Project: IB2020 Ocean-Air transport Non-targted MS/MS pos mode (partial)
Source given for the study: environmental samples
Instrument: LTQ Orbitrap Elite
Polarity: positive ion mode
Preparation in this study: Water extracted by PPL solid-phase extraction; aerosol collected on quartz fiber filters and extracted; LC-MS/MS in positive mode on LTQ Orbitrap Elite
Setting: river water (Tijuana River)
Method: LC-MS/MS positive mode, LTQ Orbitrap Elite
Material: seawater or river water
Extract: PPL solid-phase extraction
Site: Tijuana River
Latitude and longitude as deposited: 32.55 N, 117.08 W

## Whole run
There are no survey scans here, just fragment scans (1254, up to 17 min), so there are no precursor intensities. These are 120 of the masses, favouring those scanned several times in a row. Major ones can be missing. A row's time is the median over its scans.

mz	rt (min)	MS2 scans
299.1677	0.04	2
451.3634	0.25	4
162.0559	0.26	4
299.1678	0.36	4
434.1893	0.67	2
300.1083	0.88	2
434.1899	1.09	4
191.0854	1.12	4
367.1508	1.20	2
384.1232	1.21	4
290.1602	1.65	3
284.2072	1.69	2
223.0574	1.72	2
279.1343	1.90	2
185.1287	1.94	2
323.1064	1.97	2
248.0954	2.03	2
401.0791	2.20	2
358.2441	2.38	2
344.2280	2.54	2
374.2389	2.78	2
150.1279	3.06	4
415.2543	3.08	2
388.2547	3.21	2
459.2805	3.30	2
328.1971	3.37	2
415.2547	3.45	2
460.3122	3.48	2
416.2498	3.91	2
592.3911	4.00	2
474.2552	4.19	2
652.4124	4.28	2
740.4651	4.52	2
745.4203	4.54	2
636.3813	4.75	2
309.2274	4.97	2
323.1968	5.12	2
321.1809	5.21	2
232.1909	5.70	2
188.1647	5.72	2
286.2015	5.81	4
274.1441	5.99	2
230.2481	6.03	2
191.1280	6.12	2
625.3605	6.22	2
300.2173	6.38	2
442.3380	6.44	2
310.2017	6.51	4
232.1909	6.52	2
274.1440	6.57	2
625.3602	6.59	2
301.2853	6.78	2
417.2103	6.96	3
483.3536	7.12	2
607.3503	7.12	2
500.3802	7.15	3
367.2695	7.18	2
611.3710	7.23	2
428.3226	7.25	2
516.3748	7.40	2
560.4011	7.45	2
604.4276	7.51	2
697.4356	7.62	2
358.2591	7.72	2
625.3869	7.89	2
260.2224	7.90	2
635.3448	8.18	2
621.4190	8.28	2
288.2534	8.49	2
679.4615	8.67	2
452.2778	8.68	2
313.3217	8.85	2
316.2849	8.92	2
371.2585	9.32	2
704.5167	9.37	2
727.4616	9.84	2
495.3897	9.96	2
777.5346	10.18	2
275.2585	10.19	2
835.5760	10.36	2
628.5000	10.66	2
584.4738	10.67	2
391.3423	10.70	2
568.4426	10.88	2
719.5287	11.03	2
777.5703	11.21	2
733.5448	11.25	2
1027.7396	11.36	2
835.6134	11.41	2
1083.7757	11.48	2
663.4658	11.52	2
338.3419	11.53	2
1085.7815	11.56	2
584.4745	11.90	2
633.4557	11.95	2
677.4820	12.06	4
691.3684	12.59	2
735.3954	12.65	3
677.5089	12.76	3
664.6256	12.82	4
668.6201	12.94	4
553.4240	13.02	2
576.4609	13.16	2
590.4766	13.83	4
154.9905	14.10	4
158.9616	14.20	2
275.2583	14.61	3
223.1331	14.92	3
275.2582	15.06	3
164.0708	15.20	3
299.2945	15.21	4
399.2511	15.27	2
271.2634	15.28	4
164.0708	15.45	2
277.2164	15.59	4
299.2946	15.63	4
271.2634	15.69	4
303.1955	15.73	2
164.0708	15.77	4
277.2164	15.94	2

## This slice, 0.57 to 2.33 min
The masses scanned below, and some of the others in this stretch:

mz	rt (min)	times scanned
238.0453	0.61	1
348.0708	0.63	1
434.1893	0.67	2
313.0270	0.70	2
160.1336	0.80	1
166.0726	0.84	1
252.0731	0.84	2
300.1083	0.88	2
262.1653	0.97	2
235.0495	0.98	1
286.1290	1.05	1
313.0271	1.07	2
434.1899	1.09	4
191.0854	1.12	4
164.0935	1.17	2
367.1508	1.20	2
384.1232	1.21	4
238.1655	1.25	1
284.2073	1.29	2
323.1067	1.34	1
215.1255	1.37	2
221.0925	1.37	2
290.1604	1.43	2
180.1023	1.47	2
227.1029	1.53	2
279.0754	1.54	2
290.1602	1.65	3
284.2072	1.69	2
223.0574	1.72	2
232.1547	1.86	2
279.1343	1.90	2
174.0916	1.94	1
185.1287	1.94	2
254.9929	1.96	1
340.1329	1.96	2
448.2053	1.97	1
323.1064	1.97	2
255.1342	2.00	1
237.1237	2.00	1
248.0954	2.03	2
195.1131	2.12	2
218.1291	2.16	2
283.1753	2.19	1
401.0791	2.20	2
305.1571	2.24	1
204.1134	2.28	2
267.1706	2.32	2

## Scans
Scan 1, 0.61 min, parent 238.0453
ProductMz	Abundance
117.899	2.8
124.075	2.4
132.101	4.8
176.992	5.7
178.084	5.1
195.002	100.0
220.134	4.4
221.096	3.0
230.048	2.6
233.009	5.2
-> Tentatively glycerol-3-phosphoethanolamine, NCCOP(=O)(O)OCC(O)CO (C5H14NO6P, [M+Na]+). This scan alone may not settle the call. Estimated probability 0.57.
Peak formulas, by exact mass: 176.992 = C3H7NaO5P+ (loss of C2H7NO) | 195.002 = C3H9NaO6P+ (loss of C2H5N)
Possible structures for C5H14NO6P [M+Na]+ (probability): 57% glycerol-3-phosphoethanolamine, NCCOP(=O)(O)OCC(O)CO | 43% none of these

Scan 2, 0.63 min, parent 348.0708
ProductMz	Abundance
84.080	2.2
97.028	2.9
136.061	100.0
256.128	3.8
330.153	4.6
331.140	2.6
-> [M+H]+ of C10H14N5O7P, probably adenosine 5'-monophosphate, Nc1ncnc2c1ncn2C1OC(COP(=O)(O)O)C(O)C1O. Estimated probability 0.80. Class: Purine nucleotides.
Peak formulas, by exact mass: 136.061 = C5H6N5+ protonated adenine
Possible structures for C10H14N5O7P [M+H]+ (probability): 80% adenosine 5'-monophosphate, Nc1ncnc2c1ncn2C1OC(COP(=O)(O)O)C(O)C1O | 20% none of these

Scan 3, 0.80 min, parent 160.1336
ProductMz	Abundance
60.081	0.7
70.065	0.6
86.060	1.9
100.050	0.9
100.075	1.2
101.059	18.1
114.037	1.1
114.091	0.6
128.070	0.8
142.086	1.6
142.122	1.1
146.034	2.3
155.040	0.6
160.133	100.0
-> Tentatively Propionylcholine, CCC(=O)OCC[N+](C)(C)C (C8H18NO2, [M]+). Estimated probability 0.57.
Peak formulas, by exact mass: 60.081 = C3H10N+ | 86.060 = C4H8NO+ (loss of C4H10O) | 100.075 = C5H10NO+ (loss of C3H8O) | 101.059 = C5H9O2+ (loss of C3H9N) | 142.122 = C8H16NO+ (loss of H2O) | 160.133 = C8H18NO2+ precursor
Possible structures for C8H18NO2 [M]+ (probability): 57% Propionylcholine, CCC(=O)OCC[N+](C)(C)C | 43% none of these

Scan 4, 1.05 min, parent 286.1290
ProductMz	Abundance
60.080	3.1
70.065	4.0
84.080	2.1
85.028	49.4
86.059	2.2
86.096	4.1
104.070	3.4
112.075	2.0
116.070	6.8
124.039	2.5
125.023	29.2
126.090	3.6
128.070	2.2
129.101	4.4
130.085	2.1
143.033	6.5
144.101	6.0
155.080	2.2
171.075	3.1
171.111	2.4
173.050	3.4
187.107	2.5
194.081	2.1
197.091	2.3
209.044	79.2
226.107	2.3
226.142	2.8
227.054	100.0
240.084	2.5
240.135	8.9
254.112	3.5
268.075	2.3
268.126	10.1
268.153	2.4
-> Formula candidates: C13H20NO6+ 0.84. Under C13H20NO6+: assigned ions: 227.054 C10H11O6+, 209.044 C10H9O5+, 144.101 C7H14NO2+, 143.033 C6H7O4+, 125.023 C6H5O3+, 116.070 C5H10NO2+, 86.096 C5H12N+, 85.028 C4H5O2+. Precursor loses C3H9N to 227.054.

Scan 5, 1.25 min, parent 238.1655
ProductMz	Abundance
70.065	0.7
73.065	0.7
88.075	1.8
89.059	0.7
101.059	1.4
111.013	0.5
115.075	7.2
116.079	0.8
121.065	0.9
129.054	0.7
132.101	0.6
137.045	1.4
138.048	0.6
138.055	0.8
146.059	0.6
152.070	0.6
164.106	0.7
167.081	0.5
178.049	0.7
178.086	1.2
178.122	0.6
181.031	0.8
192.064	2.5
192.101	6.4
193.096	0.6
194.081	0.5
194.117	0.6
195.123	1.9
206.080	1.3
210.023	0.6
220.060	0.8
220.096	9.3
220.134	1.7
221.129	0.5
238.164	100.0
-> Tentative composition C10H24NO5+. The call may need more than this one scan.

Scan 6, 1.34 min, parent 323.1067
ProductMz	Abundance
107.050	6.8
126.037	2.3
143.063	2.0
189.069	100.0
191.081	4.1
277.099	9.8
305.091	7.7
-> Tentative composition C15H19N2O4S+. Estimated probability 0.66.
Peak formulas, by exact mass: 189.069 = C7H13N2O2S+ | 191.081 = C10H11N2O2+ | 277.099 = C14H17N2O2S+ (loss of CH2O2)

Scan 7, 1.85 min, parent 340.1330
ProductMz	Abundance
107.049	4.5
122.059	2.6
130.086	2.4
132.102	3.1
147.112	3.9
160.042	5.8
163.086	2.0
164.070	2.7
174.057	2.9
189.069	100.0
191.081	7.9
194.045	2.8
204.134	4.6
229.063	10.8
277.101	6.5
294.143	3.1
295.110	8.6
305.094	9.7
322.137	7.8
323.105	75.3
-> [M+H]+ of C15H21N3O4S, probably CC1(C)SC(CNC(=O)C(N)c2ccc(O)cc2)NC1C(=O)O. Estimated probability 0.72. Class: Carboxylic acids and derivatives.
Peak formulas, by exact mass: 107.049 = C7H7O+ | 160.042 = C6H10NO2S+ | 189.069 = C7H13N2O2S+ | 191.081 = C10H11N2O2+ | 204.134 = C8H18N3O3+ | 229.063 = C9H13N2O3S+ | 295.110 = C14H19N2O3S+ (loss of CH3NO) | 305.094 = C15H17N2O3S+ (loss of H2O + NH3) | 323.105 = C15H19N2O4S+ (loss of NH3)
Possible structures for C15H21N3O4S [M+H]+ (probability): 72% CC1(C)SC(CNC(=O)C(N)c2ccc(O)cc2)NC1C(=O)O | 28% none of these

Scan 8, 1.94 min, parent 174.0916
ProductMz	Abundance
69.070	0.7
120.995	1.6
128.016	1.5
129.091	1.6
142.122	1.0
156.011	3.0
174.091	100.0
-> Unknown.

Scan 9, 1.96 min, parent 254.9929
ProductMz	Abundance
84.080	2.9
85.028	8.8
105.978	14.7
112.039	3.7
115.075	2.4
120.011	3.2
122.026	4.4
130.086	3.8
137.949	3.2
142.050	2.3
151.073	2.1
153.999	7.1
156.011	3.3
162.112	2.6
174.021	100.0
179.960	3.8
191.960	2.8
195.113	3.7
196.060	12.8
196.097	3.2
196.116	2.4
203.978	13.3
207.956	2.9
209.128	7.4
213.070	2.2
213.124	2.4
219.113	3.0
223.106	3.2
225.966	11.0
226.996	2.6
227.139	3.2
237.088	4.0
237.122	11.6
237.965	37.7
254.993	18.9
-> Reads as calcium adduct ion (CaC8H6N3O3Na+). Estimated probability 0.52.

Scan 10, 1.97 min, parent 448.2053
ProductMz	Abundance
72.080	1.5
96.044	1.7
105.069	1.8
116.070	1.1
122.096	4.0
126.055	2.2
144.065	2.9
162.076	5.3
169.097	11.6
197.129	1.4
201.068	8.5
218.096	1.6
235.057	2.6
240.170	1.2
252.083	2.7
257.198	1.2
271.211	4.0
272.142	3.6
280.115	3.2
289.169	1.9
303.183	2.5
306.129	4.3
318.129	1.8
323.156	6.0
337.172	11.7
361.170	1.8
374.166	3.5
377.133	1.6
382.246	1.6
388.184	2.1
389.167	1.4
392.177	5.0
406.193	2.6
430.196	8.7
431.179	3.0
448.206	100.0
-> Precursor loses C2H2O to 406.193. Low-mass fragments fit 169.097 C8H13N2O2+, 162.076 C6H12NO4+, 144.065 C6H10NO3+, 126.055 C6H8NO2+, 122.096 C8H12N+, 116.070 C5H10NO2+, 105.069 C8H9+, 96.044 C5H6NO+, 72.080 C4H10N+.

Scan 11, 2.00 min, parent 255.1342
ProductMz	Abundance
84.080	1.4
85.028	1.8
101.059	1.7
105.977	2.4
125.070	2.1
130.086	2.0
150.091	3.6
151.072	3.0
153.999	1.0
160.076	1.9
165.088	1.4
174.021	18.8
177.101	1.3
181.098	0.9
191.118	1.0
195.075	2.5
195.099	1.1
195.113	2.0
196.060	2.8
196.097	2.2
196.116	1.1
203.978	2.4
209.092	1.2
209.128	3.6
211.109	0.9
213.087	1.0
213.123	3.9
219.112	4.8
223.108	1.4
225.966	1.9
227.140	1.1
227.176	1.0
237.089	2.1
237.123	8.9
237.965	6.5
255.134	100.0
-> Tentative composition C12H19N2O4+. Estimated probability 0.63.
Peak formulas, by exact mass: 84.080 = C5H10N+ | 85.028 = C4H5O2+ | 101.059 = C5H9O2+ | 125.070 = C6H9N2O+ | 130.086 = C6H12NO2+ | 150.091 = C9H12NO+ | 160.076 = C10H10NO+ | 177.101 = C10H13N2O+ (loss of C2H6O3) | 191.118 = C11H15N2O+ (loss of CH2O2 + H2O) | 195.075 = C9H11N2O3+ (loss of C3H8O) | 195.113 = C10H15N2O2+ (loss of C2H4O2) | 196.060 = C9H10NO4+ (loss of C3H9N) | 196.097 = C10H14NO3+ (loss of C2H5NO) | 209.128 = C11H17N2O2+ (loss of CH2O2) | 213.087 = C9H13N2O4+ (loss of C3H6) | 213.123 = C10H17N2O3+ (loss of C2H2O) | 219.112 = C12H15N2O2+ (loss of 2 H2O) | 223.108 = C11H15N2O3+ (loss of CH4O) | 237.123 = C12H17N2O3+ (loss of H2O) | 255.134 = C12H19N2O4+ precursor

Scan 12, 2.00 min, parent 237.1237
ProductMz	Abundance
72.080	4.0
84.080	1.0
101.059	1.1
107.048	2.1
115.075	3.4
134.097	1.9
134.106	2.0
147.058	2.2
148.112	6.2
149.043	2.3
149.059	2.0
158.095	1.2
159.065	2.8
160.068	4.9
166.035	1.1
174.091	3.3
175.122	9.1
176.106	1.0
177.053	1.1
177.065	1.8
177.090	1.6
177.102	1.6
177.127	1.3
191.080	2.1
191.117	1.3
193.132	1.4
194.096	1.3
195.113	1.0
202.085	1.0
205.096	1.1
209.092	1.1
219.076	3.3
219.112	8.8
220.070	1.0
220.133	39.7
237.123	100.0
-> Tentative composition C12H17N2O3+.

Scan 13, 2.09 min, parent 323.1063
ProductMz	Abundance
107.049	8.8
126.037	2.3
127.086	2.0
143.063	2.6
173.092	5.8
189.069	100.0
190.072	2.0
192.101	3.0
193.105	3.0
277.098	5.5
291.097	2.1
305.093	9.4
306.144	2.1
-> This mass peaks at the same time as that of scan 7, and the two masses fit one molecule, C15H21N3O4S, as [M+H]+ there and [M+H-NH3]+ here. The ion is then C15H19N2O4S+.
Peak formulas, by exact mass: 107.049 = C7H7O+ | 173.092 = C7H13N2O3+ | 189.069 = C7H13N2O2S+

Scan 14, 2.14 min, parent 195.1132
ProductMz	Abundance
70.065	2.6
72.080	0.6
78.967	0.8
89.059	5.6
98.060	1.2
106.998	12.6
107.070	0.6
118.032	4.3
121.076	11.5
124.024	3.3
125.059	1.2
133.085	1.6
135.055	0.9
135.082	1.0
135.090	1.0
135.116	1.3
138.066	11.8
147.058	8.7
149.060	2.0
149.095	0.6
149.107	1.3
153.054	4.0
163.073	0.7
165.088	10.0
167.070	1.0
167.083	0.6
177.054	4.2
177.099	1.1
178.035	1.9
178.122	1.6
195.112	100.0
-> Likely formula C10H14N2O2 ([M+H]+, ion C10H15N2O2+).

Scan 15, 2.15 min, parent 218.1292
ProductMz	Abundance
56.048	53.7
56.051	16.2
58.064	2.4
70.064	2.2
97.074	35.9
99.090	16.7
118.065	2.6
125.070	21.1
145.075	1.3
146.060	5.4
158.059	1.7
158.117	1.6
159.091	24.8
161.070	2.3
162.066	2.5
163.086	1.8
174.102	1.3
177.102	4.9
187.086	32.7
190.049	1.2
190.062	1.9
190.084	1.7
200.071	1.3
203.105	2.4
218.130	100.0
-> Precursor loses CH5N to 187.086. Low-mass fragments fit 159.091 C10H11N2+, 125.070 C6H9N2O+. Often a marker: 159.091 (tryptophan immonium); isomers are possible.

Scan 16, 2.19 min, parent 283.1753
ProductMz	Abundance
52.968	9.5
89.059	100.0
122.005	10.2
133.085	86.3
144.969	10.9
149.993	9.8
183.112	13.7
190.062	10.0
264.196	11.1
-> Tentatively Hexaethylene glycol, OCCOCCOCCOCCOCCOCCO (C12H26O7, [M+H]+). Estimated probability 0.64. Class: Organooxygen compounds.
Peak formulas, by exact mass: 89.059 = C4H9O2+ | 133.085 = C6H13O3+
Possible structures for C12H26O7 [M+H]+ (probability): 64% Hexaethylene glycol, OCCOCCOCCOCCOCCOCCO | 36% none of these

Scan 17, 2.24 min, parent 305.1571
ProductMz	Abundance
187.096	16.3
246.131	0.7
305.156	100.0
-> [M+Na]+ of C12H26O7; a weak lead is Hexaethylene glycol, OCCOCCOCCOCCOCCOCCO or something close to it. Another ion of the same compound would help confirm this. Estimated probability 0.57.
Peak formulas, by exact mass: 187.096 = C9H15O4+ | 305.156 = C12H26NaO7+ precursor

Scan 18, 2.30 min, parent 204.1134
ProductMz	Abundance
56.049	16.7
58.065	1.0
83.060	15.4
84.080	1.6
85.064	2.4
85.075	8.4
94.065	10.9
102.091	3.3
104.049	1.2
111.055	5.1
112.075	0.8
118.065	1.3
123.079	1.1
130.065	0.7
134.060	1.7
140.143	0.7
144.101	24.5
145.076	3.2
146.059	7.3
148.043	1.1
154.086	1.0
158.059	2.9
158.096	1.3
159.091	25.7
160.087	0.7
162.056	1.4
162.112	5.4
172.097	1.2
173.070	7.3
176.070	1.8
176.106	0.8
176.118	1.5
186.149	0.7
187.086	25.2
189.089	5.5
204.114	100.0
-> Precursor loses NH3 to 187.086, CH5N to 173.070, CH3NO to 159.091. Low-mass fragments fit 159.091 C10H11N2+, 158.096 C11H12N+, 145.076 C9H9N2+, 111.055 C5H7N2O+, 102.091 C5H12NO+, 94.065 C6H8N+, 85.075 C4H9N2+, 85.064 C5H9O+, 84.080 C5H10N+, 83.060 C4H7N2+, 56.049 C3H6N+. Often a marker: 159.091 (tryptophan immonium); isomers are possible.

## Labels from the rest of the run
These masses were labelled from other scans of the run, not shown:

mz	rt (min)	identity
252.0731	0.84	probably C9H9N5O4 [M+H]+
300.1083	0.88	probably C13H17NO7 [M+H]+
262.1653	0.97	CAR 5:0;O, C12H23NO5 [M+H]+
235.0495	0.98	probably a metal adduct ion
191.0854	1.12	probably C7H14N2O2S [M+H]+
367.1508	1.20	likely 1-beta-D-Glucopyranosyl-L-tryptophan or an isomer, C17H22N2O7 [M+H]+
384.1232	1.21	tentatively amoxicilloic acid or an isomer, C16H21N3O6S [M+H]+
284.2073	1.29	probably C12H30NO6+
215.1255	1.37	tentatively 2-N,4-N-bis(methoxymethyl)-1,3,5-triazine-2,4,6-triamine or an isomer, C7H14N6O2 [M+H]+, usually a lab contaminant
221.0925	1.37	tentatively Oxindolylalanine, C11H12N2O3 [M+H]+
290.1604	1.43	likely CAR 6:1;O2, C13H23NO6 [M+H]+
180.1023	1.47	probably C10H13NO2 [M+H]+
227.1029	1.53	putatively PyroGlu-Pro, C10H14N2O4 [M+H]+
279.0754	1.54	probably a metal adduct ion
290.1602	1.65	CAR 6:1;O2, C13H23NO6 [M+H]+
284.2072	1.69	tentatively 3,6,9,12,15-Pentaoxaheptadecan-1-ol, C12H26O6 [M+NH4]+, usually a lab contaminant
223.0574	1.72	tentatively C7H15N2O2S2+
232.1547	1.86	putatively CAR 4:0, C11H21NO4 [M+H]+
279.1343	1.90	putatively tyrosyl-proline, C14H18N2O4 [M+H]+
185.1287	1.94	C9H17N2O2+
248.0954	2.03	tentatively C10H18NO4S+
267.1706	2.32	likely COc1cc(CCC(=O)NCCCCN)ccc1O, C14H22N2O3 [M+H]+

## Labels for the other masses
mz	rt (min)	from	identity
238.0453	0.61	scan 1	tentatively glycerol-3-phosphoethanolamine, C5H14NO6P [M+Na]+
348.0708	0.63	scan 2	likely adenosine 5'-monophosphate, C10H14N5O7P [M+H]+
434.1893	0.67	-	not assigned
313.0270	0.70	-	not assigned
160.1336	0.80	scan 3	tentatively Propionylcholine, C8H18NO2 [M]+
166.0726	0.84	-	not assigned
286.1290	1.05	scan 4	not assigned
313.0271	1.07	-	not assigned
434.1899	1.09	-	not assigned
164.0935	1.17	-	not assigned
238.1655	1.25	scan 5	tentatively C10H24NO5+
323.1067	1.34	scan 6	tentatively C15H19N2O4S+
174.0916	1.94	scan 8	not assigned
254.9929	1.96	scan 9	probably a calcium adduct ion
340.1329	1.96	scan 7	likely CC1(C)SC(CNC(=O)C(N)c2ccc(O)cc2)NC1C(=O)O, C15H21N3O4S [M+H]+
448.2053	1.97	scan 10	not assigned
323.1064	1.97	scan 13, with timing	probably [M+H-NH3]+ of the molecule that gives 340.1329 (likely CC1(C)SC(CNC(=O)C(N)c2ccc(O)cc2)NC1C(=O)O)
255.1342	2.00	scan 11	tentatively C12H19N2O4+
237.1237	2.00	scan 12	tentatively C12H17N2O3+
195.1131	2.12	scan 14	probably C10H14N2O2 [M+H]+
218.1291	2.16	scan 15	not assigned
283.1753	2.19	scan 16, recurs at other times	tentatively Hexaethylene glycol, C12H26O7 [M+H]+, usually a lab contaminant (perhaps background, or a peak's tail)
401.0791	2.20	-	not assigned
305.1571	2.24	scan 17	tentatively Hexaethylene glycol or an isomer, C12H26O7 [M+Na]+, usually a lab contaminant
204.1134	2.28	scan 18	not assigned

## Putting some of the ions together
- At 1.96 min, 2 masses probably come from one molecule, likely CC1(C)SC(CNC(=O)C(N)c2ccc(O)cc2)NC1C(=O)O (C15H21N3O4S): 340.1329 [M+H]+ and 323.1064 [M+H-NH3]+.